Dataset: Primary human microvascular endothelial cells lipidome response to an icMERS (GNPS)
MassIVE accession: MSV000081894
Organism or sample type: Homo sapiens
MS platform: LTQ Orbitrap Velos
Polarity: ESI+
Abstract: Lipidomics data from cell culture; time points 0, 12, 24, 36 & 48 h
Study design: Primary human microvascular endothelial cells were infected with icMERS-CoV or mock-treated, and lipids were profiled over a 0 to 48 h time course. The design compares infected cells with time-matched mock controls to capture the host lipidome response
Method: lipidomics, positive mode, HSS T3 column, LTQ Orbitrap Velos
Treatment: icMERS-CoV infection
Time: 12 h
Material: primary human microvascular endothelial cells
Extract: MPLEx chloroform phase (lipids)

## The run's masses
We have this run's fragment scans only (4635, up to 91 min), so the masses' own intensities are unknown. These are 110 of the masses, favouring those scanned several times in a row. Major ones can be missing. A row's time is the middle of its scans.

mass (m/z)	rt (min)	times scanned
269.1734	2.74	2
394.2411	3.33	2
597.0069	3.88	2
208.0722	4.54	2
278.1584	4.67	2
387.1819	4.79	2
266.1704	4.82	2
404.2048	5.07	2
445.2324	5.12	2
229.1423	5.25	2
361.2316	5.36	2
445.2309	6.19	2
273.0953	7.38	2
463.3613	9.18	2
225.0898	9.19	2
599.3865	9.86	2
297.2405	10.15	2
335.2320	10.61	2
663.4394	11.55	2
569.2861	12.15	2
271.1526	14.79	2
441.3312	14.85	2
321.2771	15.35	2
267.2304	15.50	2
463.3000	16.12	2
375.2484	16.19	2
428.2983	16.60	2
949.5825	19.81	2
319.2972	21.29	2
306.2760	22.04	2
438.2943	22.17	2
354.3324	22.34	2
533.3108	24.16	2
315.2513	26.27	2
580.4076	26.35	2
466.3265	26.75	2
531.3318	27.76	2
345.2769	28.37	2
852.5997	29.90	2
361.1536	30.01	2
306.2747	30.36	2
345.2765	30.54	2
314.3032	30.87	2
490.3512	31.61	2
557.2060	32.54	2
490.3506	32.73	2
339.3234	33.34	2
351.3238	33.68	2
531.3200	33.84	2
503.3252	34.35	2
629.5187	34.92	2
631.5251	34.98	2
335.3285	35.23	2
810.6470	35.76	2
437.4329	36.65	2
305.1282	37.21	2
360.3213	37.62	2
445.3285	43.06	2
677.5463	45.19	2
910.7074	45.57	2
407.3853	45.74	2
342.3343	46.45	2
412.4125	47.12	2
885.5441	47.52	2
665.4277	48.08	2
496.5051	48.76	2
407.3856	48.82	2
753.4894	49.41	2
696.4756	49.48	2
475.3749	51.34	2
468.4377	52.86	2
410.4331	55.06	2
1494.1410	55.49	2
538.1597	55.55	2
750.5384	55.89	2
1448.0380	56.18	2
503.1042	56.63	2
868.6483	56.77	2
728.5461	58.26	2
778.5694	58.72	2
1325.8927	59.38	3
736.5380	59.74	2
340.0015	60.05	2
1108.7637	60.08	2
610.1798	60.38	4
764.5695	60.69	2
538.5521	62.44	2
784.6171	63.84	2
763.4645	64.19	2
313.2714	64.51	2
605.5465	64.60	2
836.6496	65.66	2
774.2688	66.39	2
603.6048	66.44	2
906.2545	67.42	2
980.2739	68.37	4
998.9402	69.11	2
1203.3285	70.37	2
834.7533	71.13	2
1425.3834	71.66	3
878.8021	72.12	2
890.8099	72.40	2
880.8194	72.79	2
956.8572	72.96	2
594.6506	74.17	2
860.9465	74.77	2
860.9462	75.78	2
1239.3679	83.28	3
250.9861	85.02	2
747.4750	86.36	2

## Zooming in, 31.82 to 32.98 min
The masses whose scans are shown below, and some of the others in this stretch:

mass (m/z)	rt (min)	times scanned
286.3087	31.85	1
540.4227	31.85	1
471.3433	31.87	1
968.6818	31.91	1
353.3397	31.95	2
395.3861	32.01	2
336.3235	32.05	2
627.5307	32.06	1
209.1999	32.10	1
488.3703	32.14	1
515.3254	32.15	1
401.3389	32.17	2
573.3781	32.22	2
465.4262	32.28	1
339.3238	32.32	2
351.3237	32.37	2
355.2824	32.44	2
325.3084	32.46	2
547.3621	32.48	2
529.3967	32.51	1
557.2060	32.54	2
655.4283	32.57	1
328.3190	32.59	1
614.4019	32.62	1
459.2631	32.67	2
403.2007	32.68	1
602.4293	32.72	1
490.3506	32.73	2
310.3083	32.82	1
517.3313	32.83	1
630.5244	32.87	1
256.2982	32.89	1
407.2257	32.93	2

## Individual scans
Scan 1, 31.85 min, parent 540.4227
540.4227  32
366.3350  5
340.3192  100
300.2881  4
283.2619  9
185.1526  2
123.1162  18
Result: The ion is C31H58NO6+. Estimated probability 0.99. Class: Fatty Acyls.
Annotated peaks:
  123.1162 C9H15+
  283.2619 C18H35O2+
  340.3192 C21H42NO2+
  366.3350 C23H44NO2+
  540.4227 precursor

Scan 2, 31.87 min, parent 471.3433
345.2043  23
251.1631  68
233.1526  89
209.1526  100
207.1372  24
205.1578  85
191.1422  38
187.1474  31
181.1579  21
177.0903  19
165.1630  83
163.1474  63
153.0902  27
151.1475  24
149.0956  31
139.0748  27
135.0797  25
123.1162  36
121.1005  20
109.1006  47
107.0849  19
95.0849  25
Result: C30H47O4+; most likely C30H46O4 as [M+H]+. No structure assigned. Estimated probability 0.81.
Annotated peaks:
  95.0849 C7H11+
  107.0849 C8H11+
  109.1006 C8H13+
  121.1005 C9H13+
  123.1162 C9H15+
  135.0797 C9H11O+
  139.0748 C8H11O2+
  149.0956 C10H13O+
  151.1475 C11H19+
  153.0902 C9H13O2+
  163.1474 C12H19+
  165.1630 C12H21+
  177.0903 C11H13O2+
  181.1579 C12H21O+
  187.1474 C14H19+
  191.1422 C13H19O+
  205.1578 C14H21O+
  207.1372 C13H19O2+
  209.1526 C13H21O2+
  233.1526 C15H21O2+
  251.1631 C15H23O3+
  345.2043 C21H29O4+

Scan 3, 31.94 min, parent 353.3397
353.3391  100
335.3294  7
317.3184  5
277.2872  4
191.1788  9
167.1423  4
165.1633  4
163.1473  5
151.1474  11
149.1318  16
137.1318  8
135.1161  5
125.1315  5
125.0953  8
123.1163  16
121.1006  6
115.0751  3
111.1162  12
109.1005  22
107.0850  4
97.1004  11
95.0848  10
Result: C23H45O2+; most likely C23H44O2 as [M+H]+. No structure assigned. Estimated probability 0.91.
Annotated peaks:
  95.0848 C7H11+
  97.1004 C7H13+
  107.0850 C8H11+
  109.1005 C8H13+
  111.1162 C8H15+
  115.0751 C6H11O2+
  121.1006 C9H13+
  123.1163 C9H15+
  125.0953 C8H13O+
  125.1315 C9H17+
  135.1161 C10H15+
  137.1318 C10H17+
  149.1318 C11H17+
  151.1474 C11H19+
  163.1473 C12H19+
  165.1633 C12H21+
  167.1423 C11H19O+
  191.1788 C14H23+
  277.2872 C20H37+ (loss of C3H8O2)
  317.3184 C23H41+ (loss of 2 H2O)
  335.3294 C23H43O+ (loss of H2O)
  353.3391 precursor

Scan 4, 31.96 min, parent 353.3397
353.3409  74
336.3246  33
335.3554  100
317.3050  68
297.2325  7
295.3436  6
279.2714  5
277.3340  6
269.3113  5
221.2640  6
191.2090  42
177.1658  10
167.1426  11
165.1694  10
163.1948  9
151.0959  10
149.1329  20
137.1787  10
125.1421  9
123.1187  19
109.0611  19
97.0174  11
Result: The ion is C23H45O2+. This scan alone may not settle the call. Much of the strong signal is not assigned to this ion.

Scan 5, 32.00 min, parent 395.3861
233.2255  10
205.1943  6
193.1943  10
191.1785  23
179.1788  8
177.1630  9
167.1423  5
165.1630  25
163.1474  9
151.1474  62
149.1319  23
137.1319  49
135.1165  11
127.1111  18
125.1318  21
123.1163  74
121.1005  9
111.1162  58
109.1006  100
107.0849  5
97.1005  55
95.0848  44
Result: C26H51O2+; most likely C26H50O2 as [M+H]+. No structure assigned. Estimated probability 0.81.
Annotated peaks:
  95.0848 C7H11+
  97.1005 C7H13+
  107.0849 C8H11+
  109.1006 C8H13+
  111.1162 C8H15+
  121.1005 C9H13+
  123.1163 C9H15+
  125.1318 C9H17+
  127.1111 C8H15O+
  135.1165 C10H15+
  137.1319 C10H17+
  149.1319 C11H17+
  151.1474 C11H19+
  163.1474 C12H19+
  165.1630 C12H21+
  167.1423 C11H19O+
  177.1630 C13H21+
  179.1788 C13H23+
  191.1785 C14H23+
  193.1943 C14H25+
  205.1943 C15H25+

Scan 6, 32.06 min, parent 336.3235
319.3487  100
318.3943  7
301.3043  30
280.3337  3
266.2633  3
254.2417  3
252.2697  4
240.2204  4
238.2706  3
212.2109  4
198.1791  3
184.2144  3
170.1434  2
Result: The ion is C22H42NO+. This scan alone may not settle the call. Much of the strong signal is not assigned to this ion.

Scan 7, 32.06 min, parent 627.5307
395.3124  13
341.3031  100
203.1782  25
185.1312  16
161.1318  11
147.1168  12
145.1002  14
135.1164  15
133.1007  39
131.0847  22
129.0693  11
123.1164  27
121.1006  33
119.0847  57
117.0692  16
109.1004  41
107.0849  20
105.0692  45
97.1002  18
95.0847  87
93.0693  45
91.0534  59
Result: C41H71O4+; most likely C41H72O5 as [M+H-H2O]+. No structure assigned. Estimated probability 0.94. Class: Glycerolipids.
Annotated peaks:
  91.0534 C7H7+
  93.0693 C7H9+
  95.0847 C7H11+
  97.1002 C7H13+
  105.0692 C8H9+
  107.0849 C8H11+
  109.1004 C8H13+
  117.0692 C9H9+
  119.0847 C9H11+
  121.1006 C9H13+
  123.1164 C9H15+
  129.0693 C10H9+
  131.0847 C10H11+
  133.1007 C10H13+
  135.1164 C10H15+
  145.1002 C11H13+
  147.1168 C11H15+
  161.1318 C12H17+
  185.1312 C14H17+
  203.1782 C15H23+
  341.3031 C21H41O3+
  395.3124 C24H43O4+

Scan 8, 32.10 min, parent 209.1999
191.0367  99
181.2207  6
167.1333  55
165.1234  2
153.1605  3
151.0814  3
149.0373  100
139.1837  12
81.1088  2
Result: The ion is C13H25N2+. This scan alone may not settle the call. Much of the strong signal is not assigned to this ion.

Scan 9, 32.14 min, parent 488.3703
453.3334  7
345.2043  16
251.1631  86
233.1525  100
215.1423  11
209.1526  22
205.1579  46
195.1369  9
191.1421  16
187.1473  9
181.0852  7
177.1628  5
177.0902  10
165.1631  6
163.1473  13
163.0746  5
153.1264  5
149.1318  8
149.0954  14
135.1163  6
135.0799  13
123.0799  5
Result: The ion is C30H50NO4+. Estimated probability 0.99.
Annotated peaks:
  123.0799 C8H11O+
  135.0799 C9H11O+
  135.1163 C10H15+
  149.0954 C10H13O+
  149.1318 C11H17+
  153.1264 C10H17O+
  163.0746 C10H11O2+
  163.1473 C12H19+
  165.1631 C12H21+
  177.0902 C11H13O2+
  177.1628 C13H21+
  181.0852 C10H13O3+
  187.1473 C14H19+
  191.1421 C13H19O+
  195.1369 C12H19O2+
  205.1579 C14H21O+
  209.1526 C13H21O2+
  215.1423 C15H19O+
  233.1525 C15H21O2+
  251.1631 C15H23O3+
  345.2043 C21H29O4+
  453.3334 C30H45O3+ (loss of H2O + NH3)

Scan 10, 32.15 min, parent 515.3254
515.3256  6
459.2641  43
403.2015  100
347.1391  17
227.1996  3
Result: C31H48O4P+; most likely C31H47O4P as [M+H]+. No structure assigned. Estimated probability 0.85.
Annotated peaks:
  347.1391 C19H24O4P+
  403.2015 C23H32O4P+
  459.2641 C27H40O4P+ (loss of C4H8)
  515.3256 precursor

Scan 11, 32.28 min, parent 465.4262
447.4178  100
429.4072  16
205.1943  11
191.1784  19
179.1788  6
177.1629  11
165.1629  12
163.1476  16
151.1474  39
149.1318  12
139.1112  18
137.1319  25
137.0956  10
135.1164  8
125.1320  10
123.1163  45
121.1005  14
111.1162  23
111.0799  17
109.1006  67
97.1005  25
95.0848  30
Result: The ion is C30H57O3+. Estimated probability 0.97.
Annotated peaks:
  95.0848 C7H11+
  97.1005 C7H13+
  109.1006 C8H13+
  111.0799 C7H11O+
  111.1162 C8H15+
  121.1005 C9H13+
  123.1163 C9H15+
  125.1320 C9H17+
  135.1164 C10H15+
  137.0956 C9H13O+
  137.1319 C10H17+
  139.1112 C9H15O+
  149.1318 C11H17+
  151.1474 C11H19+
  163.1476 C12H19+
  165.1629 C12H21+
  177.1629 C13H21+
  179.1788 C13H23+
  191.1784 C14H23+
  205.1943 C15H25+
  429.4072 C30H53O+ (loss of 2 H2O)
  447.4178 C30H55O2+ (loss of H2O)

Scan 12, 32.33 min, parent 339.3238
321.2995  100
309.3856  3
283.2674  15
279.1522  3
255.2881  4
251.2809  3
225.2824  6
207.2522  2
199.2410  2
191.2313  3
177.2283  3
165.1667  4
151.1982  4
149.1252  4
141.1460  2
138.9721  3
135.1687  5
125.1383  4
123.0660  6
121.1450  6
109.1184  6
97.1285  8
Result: Tentative composition C22H43O2+. Much of the strong signal is not assigned to this ion.

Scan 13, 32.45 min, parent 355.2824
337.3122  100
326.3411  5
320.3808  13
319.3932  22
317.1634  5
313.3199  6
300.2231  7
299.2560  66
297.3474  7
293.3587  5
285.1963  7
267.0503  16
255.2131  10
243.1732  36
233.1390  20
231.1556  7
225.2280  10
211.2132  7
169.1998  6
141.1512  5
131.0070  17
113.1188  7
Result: Tentative composition C21H39O4+.

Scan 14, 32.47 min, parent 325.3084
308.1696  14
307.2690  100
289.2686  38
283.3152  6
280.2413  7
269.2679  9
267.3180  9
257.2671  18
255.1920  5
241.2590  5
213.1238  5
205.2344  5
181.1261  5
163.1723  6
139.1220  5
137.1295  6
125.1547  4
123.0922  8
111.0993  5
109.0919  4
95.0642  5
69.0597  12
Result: The ion is C21H41O2+. This scan alone may not settle the call. Much of the strong signal is not assigned to this ion.

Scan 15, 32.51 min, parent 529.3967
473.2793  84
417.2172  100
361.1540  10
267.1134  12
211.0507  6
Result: Tentative composition C32H53N2O4+. Another ion of the same compound would help confirm this. Much of the strong signal is not assigned to this ion.

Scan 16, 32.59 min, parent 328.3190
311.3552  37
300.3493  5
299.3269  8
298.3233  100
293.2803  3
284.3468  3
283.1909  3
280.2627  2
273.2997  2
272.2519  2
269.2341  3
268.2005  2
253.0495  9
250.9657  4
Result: Tentative composition C20H42NO2+.

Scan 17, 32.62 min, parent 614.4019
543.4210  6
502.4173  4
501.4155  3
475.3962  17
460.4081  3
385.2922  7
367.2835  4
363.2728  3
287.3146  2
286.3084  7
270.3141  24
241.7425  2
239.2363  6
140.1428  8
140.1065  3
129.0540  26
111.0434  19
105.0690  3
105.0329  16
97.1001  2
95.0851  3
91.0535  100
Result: Tentative composition C36H56NO7+. This scan alone may not settle the call. Estimated probability 0.75.
Annotated peaks:
  91.0535 C7H7+
  105.0329 C7H5O+
  111.0434 C6H7O2+
  129.0540 C6H9O3+
  239.2363 C16H31O+
  270.3141 C18H40N+
  286.3084 C18H40NO+
  385.2922 C22H41O5+

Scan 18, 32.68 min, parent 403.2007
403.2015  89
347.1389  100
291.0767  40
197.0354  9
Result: Tentative composition C23H32O4P+. Estimated probability 0.60.
Structure candidates for C23H31O4P [M+H]+, most likely first:
  0.24 Cc1cc2c(c(C(C)(C)C)c1)OP(=O)(O)Oc1c(cc(C)cc1C(C)(C)C)C2
  0.76 something else
Annotated peaks:
  197.0354 C9H10O3P+
  291.0767 C15H16O4P+
  347.1389 C19H24O4P+ (loss of C4H8)
  403.2015 precursor

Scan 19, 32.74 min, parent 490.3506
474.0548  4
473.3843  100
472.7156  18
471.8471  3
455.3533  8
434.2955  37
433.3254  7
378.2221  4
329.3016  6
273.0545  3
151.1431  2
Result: Tentative composition C29H48NO5+. This scan alone may not settle the call. Much of the strong signal is not assigned to this ion.

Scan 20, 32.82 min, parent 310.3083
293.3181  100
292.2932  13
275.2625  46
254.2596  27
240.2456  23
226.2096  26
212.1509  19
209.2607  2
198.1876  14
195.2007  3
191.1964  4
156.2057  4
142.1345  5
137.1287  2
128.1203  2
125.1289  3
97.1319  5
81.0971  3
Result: Tentative composition C20H40NO+.

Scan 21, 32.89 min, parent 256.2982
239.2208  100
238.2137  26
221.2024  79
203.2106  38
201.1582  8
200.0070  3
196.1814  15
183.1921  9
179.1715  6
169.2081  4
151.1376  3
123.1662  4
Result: Tentative composition C17H38N+. Much of the strong signal is not assigned to this ion.

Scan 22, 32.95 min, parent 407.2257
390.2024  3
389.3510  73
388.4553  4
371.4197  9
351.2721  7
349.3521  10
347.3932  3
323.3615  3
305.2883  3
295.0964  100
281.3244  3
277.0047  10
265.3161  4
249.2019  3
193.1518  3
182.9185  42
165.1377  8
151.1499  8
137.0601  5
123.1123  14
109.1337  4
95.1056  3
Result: Tentative composition C20H39O4S2+. This scan alone may not settle the call. Much of the strong signal is not assigned to this ion.

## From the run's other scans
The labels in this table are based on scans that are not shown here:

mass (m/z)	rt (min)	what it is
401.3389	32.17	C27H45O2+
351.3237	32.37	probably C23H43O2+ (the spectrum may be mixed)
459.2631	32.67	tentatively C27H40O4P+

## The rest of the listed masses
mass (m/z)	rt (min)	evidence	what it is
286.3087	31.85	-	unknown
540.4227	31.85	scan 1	C31H58NO6+
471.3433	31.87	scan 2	probably C30H46O4 [M+H]+
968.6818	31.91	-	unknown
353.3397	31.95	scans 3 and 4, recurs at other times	probably C23H44O2 [M+H]+ (perhaps background, or a peak's tail)
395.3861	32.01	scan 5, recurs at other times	probably C26H50O2 [M+H]+ (perhaps background, or a peak's tail)
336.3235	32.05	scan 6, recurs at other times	probably C22H42NO+ (the spectrum may be mixed) (perhaps background, or a peak's tail)
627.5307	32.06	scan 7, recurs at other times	probably C41H72O5 [M+H-H2O]+ (perhaps background, or a peak's tail)
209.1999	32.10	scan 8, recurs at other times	probably C13H25N2+ (the spectrum may be mixed) (perhaps background, or a peak's tail)
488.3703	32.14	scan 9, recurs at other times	C30H50NO4+ (perhaps background, or a peak's tail)
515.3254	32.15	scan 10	probably C31H47O4P [M+H]+
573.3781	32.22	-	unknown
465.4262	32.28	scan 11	C30H57O3+
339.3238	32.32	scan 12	tentatively C22H43O2+ (the spectrum may be mixed)
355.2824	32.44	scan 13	tentatively C21H39O4+
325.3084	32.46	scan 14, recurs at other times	probably C21H41O2+ (the spectrum may be mixed) (perhaps background, or a peak's tail)
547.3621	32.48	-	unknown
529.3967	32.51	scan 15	tentatively C32H53N2O4+ (the spectrum may be mixed)
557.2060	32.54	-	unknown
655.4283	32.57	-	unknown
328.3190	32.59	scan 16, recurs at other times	tentatively C20H42NO2+ (perhaps background, or a peak's tail)
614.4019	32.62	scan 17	tentatively C36H56NO7+
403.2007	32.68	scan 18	tentatively C23H32O4P+
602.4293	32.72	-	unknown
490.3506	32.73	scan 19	tentatively C29H48NO5+ (the spectrum may be mixed)
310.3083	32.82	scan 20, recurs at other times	tentatively C20H40NO+ (perhaps background, or a peak's tail)
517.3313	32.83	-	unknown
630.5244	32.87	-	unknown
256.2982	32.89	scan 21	tentatively C17H38N+ (the spectrum may be mixed)
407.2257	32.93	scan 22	tentatively C20H39O4S2+ (the spectrum may be mixed)